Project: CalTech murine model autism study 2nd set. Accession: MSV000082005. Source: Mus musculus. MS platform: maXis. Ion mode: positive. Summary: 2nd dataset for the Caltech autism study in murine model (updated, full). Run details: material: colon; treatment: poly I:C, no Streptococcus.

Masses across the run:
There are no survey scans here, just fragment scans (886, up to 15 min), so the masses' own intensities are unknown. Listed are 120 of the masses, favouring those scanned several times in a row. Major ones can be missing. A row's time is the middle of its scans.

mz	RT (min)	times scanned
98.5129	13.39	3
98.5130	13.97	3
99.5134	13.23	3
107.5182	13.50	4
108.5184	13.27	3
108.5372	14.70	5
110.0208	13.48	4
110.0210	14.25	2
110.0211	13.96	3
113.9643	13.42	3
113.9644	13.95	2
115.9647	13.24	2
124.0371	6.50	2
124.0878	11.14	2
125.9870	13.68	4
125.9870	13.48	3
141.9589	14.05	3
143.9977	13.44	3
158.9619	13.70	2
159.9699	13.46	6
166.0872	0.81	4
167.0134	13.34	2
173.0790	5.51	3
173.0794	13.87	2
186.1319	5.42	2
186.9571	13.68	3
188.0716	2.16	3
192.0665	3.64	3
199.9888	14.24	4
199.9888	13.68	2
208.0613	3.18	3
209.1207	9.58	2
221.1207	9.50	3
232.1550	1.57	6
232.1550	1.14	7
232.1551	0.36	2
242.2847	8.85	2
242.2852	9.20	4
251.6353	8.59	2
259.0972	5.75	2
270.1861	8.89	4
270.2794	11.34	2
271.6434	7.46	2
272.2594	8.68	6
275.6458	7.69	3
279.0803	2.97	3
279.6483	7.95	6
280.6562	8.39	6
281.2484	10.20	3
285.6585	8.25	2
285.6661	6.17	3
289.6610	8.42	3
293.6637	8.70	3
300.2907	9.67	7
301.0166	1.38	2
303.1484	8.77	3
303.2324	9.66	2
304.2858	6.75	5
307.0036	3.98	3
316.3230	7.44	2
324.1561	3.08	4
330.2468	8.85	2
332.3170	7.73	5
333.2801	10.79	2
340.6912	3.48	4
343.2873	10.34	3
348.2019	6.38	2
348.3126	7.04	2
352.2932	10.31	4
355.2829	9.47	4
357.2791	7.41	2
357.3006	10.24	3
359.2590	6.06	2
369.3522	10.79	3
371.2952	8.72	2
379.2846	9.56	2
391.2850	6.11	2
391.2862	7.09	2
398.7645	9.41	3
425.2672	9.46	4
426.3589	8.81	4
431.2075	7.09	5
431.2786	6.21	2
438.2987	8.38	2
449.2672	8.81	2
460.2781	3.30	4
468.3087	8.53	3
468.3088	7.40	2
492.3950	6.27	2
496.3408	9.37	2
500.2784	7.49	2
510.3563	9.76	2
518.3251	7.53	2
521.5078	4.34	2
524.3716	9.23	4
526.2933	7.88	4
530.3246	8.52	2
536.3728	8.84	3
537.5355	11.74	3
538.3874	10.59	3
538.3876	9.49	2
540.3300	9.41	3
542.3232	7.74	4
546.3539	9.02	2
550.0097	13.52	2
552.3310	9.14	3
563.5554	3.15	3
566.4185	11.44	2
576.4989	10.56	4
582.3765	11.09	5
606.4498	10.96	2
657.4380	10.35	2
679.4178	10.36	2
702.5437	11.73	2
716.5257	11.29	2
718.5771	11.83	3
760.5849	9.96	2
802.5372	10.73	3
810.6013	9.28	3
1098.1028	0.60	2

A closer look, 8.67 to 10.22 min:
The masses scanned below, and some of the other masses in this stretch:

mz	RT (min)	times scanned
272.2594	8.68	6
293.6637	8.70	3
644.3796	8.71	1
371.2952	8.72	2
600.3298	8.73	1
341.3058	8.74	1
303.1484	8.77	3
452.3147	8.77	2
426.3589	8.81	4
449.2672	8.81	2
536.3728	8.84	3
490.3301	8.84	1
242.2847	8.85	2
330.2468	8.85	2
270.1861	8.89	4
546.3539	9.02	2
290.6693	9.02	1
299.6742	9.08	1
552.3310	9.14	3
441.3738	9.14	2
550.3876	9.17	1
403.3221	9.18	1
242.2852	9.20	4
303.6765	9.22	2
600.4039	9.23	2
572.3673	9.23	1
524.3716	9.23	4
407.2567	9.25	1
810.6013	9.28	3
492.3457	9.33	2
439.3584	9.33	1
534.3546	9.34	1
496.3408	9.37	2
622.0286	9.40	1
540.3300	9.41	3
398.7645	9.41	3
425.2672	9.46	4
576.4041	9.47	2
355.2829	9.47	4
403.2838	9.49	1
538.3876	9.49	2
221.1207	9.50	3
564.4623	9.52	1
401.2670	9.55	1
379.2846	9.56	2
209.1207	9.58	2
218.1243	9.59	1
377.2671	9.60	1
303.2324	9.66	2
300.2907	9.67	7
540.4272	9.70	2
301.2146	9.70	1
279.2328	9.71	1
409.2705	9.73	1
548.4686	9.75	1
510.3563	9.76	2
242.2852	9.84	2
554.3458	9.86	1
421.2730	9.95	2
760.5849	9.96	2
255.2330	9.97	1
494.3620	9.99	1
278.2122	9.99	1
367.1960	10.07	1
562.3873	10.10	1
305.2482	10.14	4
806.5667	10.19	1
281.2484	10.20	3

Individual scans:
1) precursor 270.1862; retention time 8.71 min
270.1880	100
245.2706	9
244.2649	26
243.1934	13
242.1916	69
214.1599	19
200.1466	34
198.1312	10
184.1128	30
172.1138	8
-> C18H24NO+; most likely C18H23NO as [M+H]+. No structure assigned. A better scan would help confirm this. Estimated probability 0.72.
Possible structures for C18H23NO [M+H]+ (probability): 6-tert-butyl-9-ethyl-3,4-dihydro-2H-carbazol-1-one, CCn1c2c(c3cc(C(C)(C)C)ccc31)CCCC2=O (10%) | CCCn1c2c(c3c(C=O)cccc31)CCC(C)(C)C2 (9%) | none of these (81%)
Peak formulas, by exact mass: 172.1138: C12H14N+ (loss of C6H10O) | 184.1128: C13H14N+ (loss of C5H10O) | 214.1599: C15H20N+ (loss of C3H4O) | 242.1916: C17H24N+ (loss of CO) | 270.1880: C18H24NO+ (precursor)

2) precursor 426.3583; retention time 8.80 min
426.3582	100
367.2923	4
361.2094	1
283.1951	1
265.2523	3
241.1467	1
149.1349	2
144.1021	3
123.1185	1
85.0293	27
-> The ion is C25H48NO4+. A better scan would help confirm this. Estimated probability 0.94.
Peak formulas, by exact mass: 85.0293: C4H5O2+ | 144.1021: C7H14NO2+ | 426.3582: C25H48NO4+ (precursor)

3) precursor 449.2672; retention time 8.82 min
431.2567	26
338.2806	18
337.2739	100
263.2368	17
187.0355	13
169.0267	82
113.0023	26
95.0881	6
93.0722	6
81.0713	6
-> C22H42O7P+; most likely C22H41O7P as [M+H]+. No structure assigned. Estimated probability 0.90. Likely class: Glycerophospholipids. A better scan would help confirm this.
Possible structures for C22H41O7P [M+H]+ (probability): CCCCCC=CCC=CCCCCCCCC(=O)OCC(O)COP(=O)(O)OC (45%) | CCCCCC=CCC=CCCCCCCCC(=O)OC(CO)COP(=O)(O)OC (in silico) (4%) | none of these (51%)
Peak formulas, by exact mass: 169.0267: C4H10O5P+ | 337.2739: C21H37O3+ (loss of CH5O4P) | 431.2567: C22H40O6P+ (loss of H2O)

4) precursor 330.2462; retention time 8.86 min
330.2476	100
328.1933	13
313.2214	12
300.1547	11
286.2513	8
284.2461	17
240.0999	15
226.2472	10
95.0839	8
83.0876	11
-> Best ion formula, uncertain: C18H36NO2S+. A better scan would help confirm this.

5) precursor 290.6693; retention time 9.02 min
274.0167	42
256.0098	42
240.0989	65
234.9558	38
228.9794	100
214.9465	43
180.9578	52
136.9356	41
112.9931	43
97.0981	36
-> Unassigned.

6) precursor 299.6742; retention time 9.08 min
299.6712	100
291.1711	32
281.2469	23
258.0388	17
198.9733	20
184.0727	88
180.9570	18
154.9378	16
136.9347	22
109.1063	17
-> No annotation.

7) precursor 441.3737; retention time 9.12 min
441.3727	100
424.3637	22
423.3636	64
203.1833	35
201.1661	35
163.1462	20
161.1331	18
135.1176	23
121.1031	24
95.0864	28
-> The ion is C30H49O2+. A better scan would help confirm this.

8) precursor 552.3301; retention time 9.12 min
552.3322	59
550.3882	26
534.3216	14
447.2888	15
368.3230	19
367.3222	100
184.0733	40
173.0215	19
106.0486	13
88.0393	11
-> C26H51NO9P+; most likely C26H50NO9P as [M+H]+. No structure assigned. Estimated probability 0.95. Likely class: Glycerophospholipids.
Peak formulas, by exact mass: 88.0393: C3H6NO2+ | 173.0215: C3H10O6P+ | 184.0733: C5H15NO4P+ | 367.3222: C23H43O3+ (loss of C3H8NO6P) | 447.2888: C23H44O6P+ (loss of C3H7NO3) | 534.3216: C26H49NO8P+ (loss of H2O) | 552.3322: C26H51NO9P+ (precursor)

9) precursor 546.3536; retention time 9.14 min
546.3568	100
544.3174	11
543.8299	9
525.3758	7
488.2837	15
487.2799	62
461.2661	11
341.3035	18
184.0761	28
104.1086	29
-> A weak lead: LPC 18:0 or its isomer PC O-18:0, C26H54NO7P, [M+Na]+. Estimated probability 0.58.
Peak formulas, by exact mass: 184.0761: C12H10NO+ | 461.2661: C21H43NaO7P+ (loss of C5H11N) | 487.2799: C23H45NaO7P+ (loss of C3H9N) | 546.3568: C26H54NNaO7P+ (precursor)

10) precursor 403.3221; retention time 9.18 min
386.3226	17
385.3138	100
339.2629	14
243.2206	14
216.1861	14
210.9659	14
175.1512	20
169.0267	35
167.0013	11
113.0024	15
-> Losses from the precursor: H2O to 385.3138.

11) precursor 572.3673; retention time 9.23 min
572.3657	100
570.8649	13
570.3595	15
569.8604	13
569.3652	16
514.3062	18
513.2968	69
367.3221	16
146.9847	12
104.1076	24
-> Losses from the precursor: C3H9N to 513.2968. By mass alone: 104.1076 C5H14NO+. Commonly read as 104.1076 (choline), though other structures fit.

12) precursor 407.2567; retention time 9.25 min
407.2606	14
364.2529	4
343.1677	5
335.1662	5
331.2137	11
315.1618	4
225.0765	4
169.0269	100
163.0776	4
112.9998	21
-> C20H40O6P+; most likely C20H39O6P as [M+H]+. No structure assigned. A better scan would help confirm this. Estimated probability 0.74.
Possible structures (probability): CCCCCCCCCCCCCCCC(=O)OCC1COP(=O)(OC)O1 as [M+H]+ (in silico) (11%) | CCCCCCCCCCCCCCCC(=O)OCC(O)COP(=O)(O)OC as [M+H-H2O]+ (6%) | none of these (83%)
Peak formulas, by exact mass: 112.9998: CH6O4P+ | 169.0269: C4H10O5P+ | 407.2606: C20H40O6P+ (precursor)

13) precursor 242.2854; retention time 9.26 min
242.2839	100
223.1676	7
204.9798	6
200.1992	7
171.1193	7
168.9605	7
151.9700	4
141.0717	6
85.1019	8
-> Best ion formula, uncertain: C16H36N+. A better scan would help confirm this.

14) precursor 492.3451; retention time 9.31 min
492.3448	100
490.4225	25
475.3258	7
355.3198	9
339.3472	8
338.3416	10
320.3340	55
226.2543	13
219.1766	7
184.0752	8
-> A weak lead: LPE O-20:2, C25H50NO6P, [M+H]+. Estimated probability 0.59.
Peak formulas, by exact mass: 184.0752: C5H15NO4P+ | 226.2543: C15H32N+ | 320.3340: C22H42N+ (loss of C3H9O6P) | 492.3448: C25H51NO6P+ (precursor)

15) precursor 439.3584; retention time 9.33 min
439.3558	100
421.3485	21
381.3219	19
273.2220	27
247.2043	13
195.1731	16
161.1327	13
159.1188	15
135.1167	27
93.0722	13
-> Losses from the precursor: H2O to 421.3485. Formula candidates: C30H47O2+ 0.82. Under C30H47O2+: fragments: 421.3485 C30H45O+, 273.2220 C19H29O+, 161.1327 C12H17+, 135.1167 C10H15+.

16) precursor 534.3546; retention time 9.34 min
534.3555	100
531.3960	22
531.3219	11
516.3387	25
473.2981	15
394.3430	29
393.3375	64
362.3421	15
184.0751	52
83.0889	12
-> Best ion formula, uncertain: C27H53NO7P+.

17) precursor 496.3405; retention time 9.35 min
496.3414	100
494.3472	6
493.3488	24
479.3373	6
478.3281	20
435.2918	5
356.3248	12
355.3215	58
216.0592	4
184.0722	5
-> The ion is C24H51NO7P+. A better scan would help confirm this. Estimated probability 0.96.
Peak formulas, by exact mass: 355.3215: C22H43O3+ (loss of C2H8NO4P) | 496.3414: C24H51NO7P+ (precursor)

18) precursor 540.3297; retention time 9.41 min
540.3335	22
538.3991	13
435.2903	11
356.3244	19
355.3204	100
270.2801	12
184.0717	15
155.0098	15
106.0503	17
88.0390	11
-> The ion is C25H51NO9P+.

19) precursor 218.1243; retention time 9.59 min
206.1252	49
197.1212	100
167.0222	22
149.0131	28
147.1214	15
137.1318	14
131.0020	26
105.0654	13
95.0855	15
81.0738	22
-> By mass alone: 95.0855 C7H11+.

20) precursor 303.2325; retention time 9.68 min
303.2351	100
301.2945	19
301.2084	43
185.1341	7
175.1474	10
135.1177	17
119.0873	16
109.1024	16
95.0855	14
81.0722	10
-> By mass alone: 135.1177 C10H15+, 95.0855 C7H11+.

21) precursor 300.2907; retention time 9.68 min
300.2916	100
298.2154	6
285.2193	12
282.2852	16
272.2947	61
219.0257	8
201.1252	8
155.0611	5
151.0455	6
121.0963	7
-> The ion is C18H38NO2+.

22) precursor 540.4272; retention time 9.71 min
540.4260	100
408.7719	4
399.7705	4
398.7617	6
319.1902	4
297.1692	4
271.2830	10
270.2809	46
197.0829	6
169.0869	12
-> Best ion formula, uncertain: C31H58NO6+. Estimated probability 0.54.
Peak formulas, by exact mass: 169.0869: C9H13O3+ | 270.2809: C17H36NO+ | 540.4260: C31H58NO6+ (precursor)

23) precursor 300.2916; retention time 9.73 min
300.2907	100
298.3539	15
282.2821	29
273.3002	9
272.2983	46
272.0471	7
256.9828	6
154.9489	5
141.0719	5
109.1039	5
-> The ion is C18H38NO2+. A better scan would help confirm this.

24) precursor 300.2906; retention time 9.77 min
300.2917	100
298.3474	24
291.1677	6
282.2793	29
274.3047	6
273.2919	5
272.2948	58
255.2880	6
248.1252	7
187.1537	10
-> The ion is C18H38NO2+.

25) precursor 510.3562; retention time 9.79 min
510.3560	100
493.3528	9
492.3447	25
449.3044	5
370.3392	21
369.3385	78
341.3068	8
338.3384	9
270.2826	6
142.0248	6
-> LPE 20:0, C25H52NO7P, [M+H]+; lysophosphatidylethanolamine by its class-specific fragments.
Peak formulas, by exact mass: 341.3068: C21H41O3+ (loss of C4H12NO4P) | 369.3385: C23H45O3+ (loss of C2H8NO4P) | 449.3044: C23H46O6P+ (loss of C2H7NO) | 510.3560: C25H53NO7P+ (precursor)

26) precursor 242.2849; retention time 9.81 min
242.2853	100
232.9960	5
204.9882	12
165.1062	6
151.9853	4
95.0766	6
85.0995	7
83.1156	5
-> Best ion formula, uncertain: C16H36N+.

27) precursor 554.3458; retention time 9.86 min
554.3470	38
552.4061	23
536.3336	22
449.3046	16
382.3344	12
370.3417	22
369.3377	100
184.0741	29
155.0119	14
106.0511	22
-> A weak lead: LPS 20:0, C26H52NO9P, [M+H]+. Estimated probability 0.52.
Peak formulas, by exact mass: 106.0511: C3H8NO3+ | 155.0119: C3H8O5P+ | 184.0741: C5H15NO4P+ | 369.3377: C23H45O3+ (loss of C3H8NO6P) | 382.3344: C23H44NO3+ (loss of C3H9O6P) | 449.3046: C23H46O6P+ (loss of C3H7NO3) | 554.3470: C26H53NO9P+ (precursor)

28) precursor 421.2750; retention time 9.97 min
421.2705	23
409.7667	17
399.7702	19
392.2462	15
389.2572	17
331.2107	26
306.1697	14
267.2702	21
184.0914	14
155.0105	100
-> No confident match or formula.

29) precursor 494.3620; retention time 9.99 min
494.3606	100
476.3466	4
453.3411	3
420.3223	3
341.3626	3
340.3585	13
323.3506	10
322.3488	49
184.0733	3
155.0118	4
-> [M+H]+ of LPE O-20:1, C25H52NO6P. Estimated probability 0.94.
Peak formulas, by exact mass: 155.0118: C3H8O5P+ | 184.0733: C5H15NO4P+ | 322.3488: C22H44N+ (loss of C3H9O6P) | 340.3585: C22H46NO+ (loss of C3H7O5P) | 494.3606: C25H53NO6P+ (precursor)

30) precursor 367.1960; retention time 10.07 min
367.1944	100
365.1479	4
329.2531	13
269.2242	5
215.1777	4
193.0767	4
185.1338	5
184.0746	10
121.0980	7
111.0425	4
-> By mass alone: 121.0980 C4H13N2O2+.

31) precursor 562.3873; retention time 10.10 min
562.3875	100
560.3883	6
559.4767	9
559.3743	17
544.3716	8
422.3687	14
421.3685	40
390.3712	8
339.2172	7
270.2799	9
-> Best ion formula, uncertain: C29H57NO7P+.

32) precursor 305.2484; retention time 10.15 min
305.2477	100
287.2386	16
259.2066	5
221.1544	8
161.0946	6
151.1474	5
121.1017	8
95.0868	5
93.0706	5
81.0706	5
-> C20H33O2+; most likely C20H32O2 as [M+H]+. No structure assigned. Estimated probability 0.71.
Peak formulas, by exact mass: 81.0706: C6H9+ | 93.0706: C7H9+ | 95.0868: C7H11+ | 121.1017: C9H13+ (loss of C11H20O2) | 221.1544: C14H21O2+ (loss of C6H12) | 259.2066: C18H27O+ (loss of C2H6O) | 287.2386: C20H31O+ (loss of H2O) | 305.2477: C20H33O2+ (precursor)

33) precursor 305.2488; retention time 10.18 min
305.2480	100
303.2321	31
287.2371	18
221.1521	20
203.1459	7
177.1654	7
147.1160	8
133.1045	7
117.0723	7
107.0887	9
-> The ion is C20H33O2+.

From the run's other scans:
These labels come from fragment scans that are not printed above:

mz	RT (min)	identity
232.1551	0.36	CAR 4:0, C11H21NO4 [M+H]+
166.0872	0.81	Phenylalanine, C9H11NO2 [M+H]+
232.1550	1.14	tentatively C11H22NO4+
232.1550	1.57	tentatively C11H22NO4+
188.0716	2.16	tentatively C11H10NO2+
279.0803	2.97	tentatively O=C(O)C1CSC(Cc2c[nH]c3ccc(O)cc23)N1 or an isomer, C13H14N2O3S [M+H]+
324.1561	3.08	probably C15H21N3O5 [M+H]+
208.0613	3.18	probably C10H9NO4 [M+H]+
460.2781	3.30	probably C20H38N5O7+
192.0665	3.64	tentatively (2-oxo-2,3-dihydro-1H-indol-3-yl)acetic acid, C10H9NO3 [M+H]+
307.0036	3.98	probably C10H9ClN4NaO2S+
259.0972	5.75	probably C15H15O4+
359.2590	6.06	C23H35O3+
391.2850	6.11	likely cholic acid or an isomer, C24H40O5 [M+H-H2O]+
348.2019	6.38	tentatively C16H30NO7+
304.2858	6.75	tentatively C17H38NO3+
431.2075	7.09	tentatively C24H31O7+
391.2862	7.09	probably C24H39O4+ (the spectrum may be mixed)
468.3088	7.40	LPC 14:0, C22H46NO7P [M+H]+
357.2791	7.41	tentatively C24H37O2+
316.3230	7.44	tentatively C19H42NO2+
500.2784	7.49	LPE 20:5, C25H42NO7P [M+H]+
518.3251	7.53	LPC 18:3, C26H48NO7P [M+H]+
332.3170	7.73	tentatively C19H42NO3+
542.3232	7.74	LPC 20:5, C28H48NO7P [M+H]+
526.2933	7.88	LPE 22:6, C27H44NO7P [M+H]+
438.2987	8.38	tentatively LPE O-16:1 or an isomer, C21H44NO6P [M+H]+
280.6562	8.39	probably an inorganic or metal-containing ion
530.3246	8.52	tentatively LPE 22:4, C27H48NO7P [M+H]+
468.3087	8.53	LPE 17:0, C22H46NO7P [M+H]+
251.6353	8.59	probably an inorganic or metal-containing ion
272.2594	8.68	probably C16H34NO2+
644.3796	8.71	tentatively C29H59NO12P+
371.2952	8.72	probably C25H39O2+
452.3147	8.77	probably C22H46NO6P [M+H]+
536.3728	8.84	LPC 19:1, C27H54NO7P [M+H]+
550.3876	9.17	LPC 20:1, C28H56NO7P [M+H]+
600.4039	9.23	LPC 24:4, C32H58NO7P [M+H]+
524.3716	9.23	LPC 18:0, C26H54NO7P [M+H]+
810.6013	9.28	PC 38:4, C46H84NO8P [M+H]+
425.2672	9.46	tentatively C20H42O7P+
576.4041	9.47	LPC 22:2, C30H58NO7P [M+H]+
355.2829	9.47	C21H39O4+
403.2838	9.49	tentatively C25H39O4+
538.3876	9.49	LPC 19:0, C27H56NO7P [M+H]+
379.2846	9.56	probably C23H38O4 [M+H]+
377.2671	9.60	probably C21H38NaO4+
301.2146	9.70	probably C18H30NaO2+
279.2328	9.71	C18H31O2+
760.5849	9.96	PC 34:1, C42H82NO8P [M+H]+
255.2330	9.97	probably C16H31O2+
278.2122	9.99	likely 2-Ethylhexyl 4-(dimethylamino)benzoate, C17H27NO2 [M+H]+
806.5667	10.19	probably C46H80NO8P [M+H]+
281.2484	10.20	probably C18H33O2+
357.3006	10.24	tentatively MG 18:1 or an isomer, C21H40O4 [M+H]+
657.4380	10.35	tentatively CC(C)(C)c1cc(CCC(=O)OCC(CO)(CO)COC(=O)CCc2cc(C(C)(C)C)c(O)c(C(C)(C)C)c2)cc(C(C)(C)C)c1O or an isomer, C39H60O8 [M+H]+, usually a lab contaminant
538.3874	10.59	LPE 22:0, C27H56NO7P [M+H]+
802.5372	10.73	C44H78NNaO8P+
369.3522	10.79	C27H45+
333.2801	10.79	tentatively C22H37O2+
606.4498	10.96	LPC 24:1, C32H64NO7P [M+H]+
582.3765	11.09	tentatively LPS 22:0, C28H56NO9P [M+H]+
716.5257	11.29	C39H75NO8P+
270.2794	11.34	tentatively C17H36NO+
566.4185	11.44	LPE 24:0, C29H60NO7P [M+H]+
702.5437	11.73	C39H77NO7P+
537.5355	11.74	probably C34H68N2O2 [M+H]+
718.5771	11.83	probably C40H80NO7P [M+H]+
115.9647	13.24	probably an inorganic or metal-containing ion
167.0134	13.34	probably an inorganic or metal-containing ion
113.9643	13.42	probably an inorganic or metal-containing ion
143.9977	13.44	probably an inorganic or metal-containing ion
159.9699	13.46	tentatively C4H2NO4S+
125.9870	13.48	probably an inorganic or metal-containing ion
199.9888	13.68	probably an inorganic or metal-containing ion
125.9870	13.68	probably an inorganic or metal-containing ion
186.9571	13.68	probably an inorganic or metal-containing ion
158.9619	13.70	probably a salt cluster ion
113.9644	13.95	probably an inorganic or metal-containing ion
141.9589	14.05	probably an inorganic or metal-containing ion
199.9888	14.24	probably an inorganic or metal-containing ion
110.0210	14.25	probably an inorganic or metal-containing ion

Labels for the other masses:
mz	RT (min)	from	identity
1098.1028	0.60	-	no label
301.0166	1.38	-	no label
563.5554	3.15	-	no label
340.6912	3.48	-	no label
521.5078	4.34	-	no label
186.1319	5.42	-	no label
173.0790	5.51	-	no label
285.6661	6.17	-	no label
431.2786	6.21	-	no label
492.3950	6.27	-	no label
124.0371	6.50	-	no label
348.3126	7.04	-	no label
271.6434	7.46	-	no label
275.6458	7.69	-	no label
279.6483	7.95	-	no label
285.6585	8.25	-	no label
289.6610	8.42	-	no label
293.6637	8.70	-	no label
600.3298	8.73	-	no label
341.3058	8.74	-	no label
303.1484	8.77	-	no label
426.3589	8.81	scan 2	probably C25H48NO4+
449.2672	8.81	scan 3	probably C22H41O7P [M+H]+
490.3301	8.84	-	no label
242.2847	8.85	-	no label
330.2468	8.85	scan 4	tentatively C18H36NO2S+
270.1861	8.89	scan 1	probably C18H23NO [M+H]+
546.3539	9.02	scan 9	tentatively LPC 18:0 or its isomer PC O-18:0, C26H54NO7P [M+Na]+
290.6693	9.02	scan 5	no label
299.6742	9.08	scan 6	no label
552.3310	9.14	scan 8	probably C26H50NO9P [M+H]+
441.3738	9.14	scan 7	probably C30H49O2+
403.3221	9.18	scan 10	no label
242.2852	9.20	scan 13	tentatively C16H36N+
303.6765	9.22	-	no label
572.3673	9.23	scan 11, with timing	probably [M+Na]+ of the molecule that gives 550.3876 (LPC 20:1)
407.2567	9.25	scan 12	probably C20H39O6P [M+H]+
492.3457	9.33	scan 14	tentatively LPE O-20:2, C25H50NO6P [M+H]+
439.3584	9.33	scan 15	no label
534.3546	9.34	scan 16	tentatively C27H53NO7P+
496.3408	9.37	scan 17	probably C24H51NO7P+
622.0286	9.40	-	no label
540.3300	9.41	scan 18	probably C25H51NO9P+
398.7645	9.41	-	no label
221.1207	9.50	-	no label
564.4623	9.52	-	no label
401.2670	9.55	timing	probably [M+Na]+ of the molecule that gives 379.2846 (C23H38O4)
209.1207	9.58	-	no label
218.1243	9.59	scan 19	no label
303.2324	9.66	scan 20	no label
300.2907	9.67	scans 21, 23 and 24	probably C18H38NO2+
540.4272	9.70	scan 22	tentatively C31H58NO6+
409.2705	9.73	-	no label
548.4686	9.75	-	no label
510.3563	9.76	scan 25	LPE 20:0, C25H52NO7P [M+H]+
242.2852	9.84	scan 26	tentatively C16H36N+
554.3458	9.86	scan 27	tentatively LPS 20:0, C26H52NO9P [M+H]+
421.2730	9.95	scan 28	no label
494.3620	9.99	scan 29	LPE O-20:1, C25H52NO6P [M+H]+
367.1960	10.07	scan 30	no label
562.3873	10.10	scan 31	tentatively C29H57NO7P+
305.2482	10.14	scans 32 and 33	probably C20H32O2 [M+H]+
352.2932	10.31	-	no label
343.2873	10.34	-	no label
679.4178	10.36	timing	probably [M+Na]+ of the molecule that gives 657.4380 (C39H60O8), usually a lab contaminant
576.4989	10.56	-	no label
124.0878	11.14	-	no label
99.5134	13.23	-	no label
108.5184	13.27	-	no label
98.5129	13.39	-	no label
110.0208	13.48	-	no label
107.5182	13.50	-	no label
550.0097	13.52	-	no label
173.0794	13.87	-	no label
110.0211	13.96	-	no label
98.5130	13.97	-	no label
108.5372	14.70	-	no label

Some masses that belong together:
- At 9.17 min, 2 masses probably come from one molecule, LPC 20:1 (C28H56NO7P): 550.3876 [M+H]+ and 572.3673 [M+Na]+.
- At 9.56 min, 2 masses probably come from one molecule, C23H38O4: 379.2846 [M+H]+ and 401.2670 [M+Na]+.
- At 10.35 min, 2 masses probably come from one molecule, tentatively CC(C)(C)c1cc(CCC(=O)OCC(CO)(CO)COC(=O)CCc2cc(C(C)(C)C)c(O)c(C(C)(C)C)c2)cc(C(C)(C)C)c1O or an isomer (C39H60O8), usually a lab contaminant: 657.4380 [M+H]+ and 679.4178 [M+Na]+.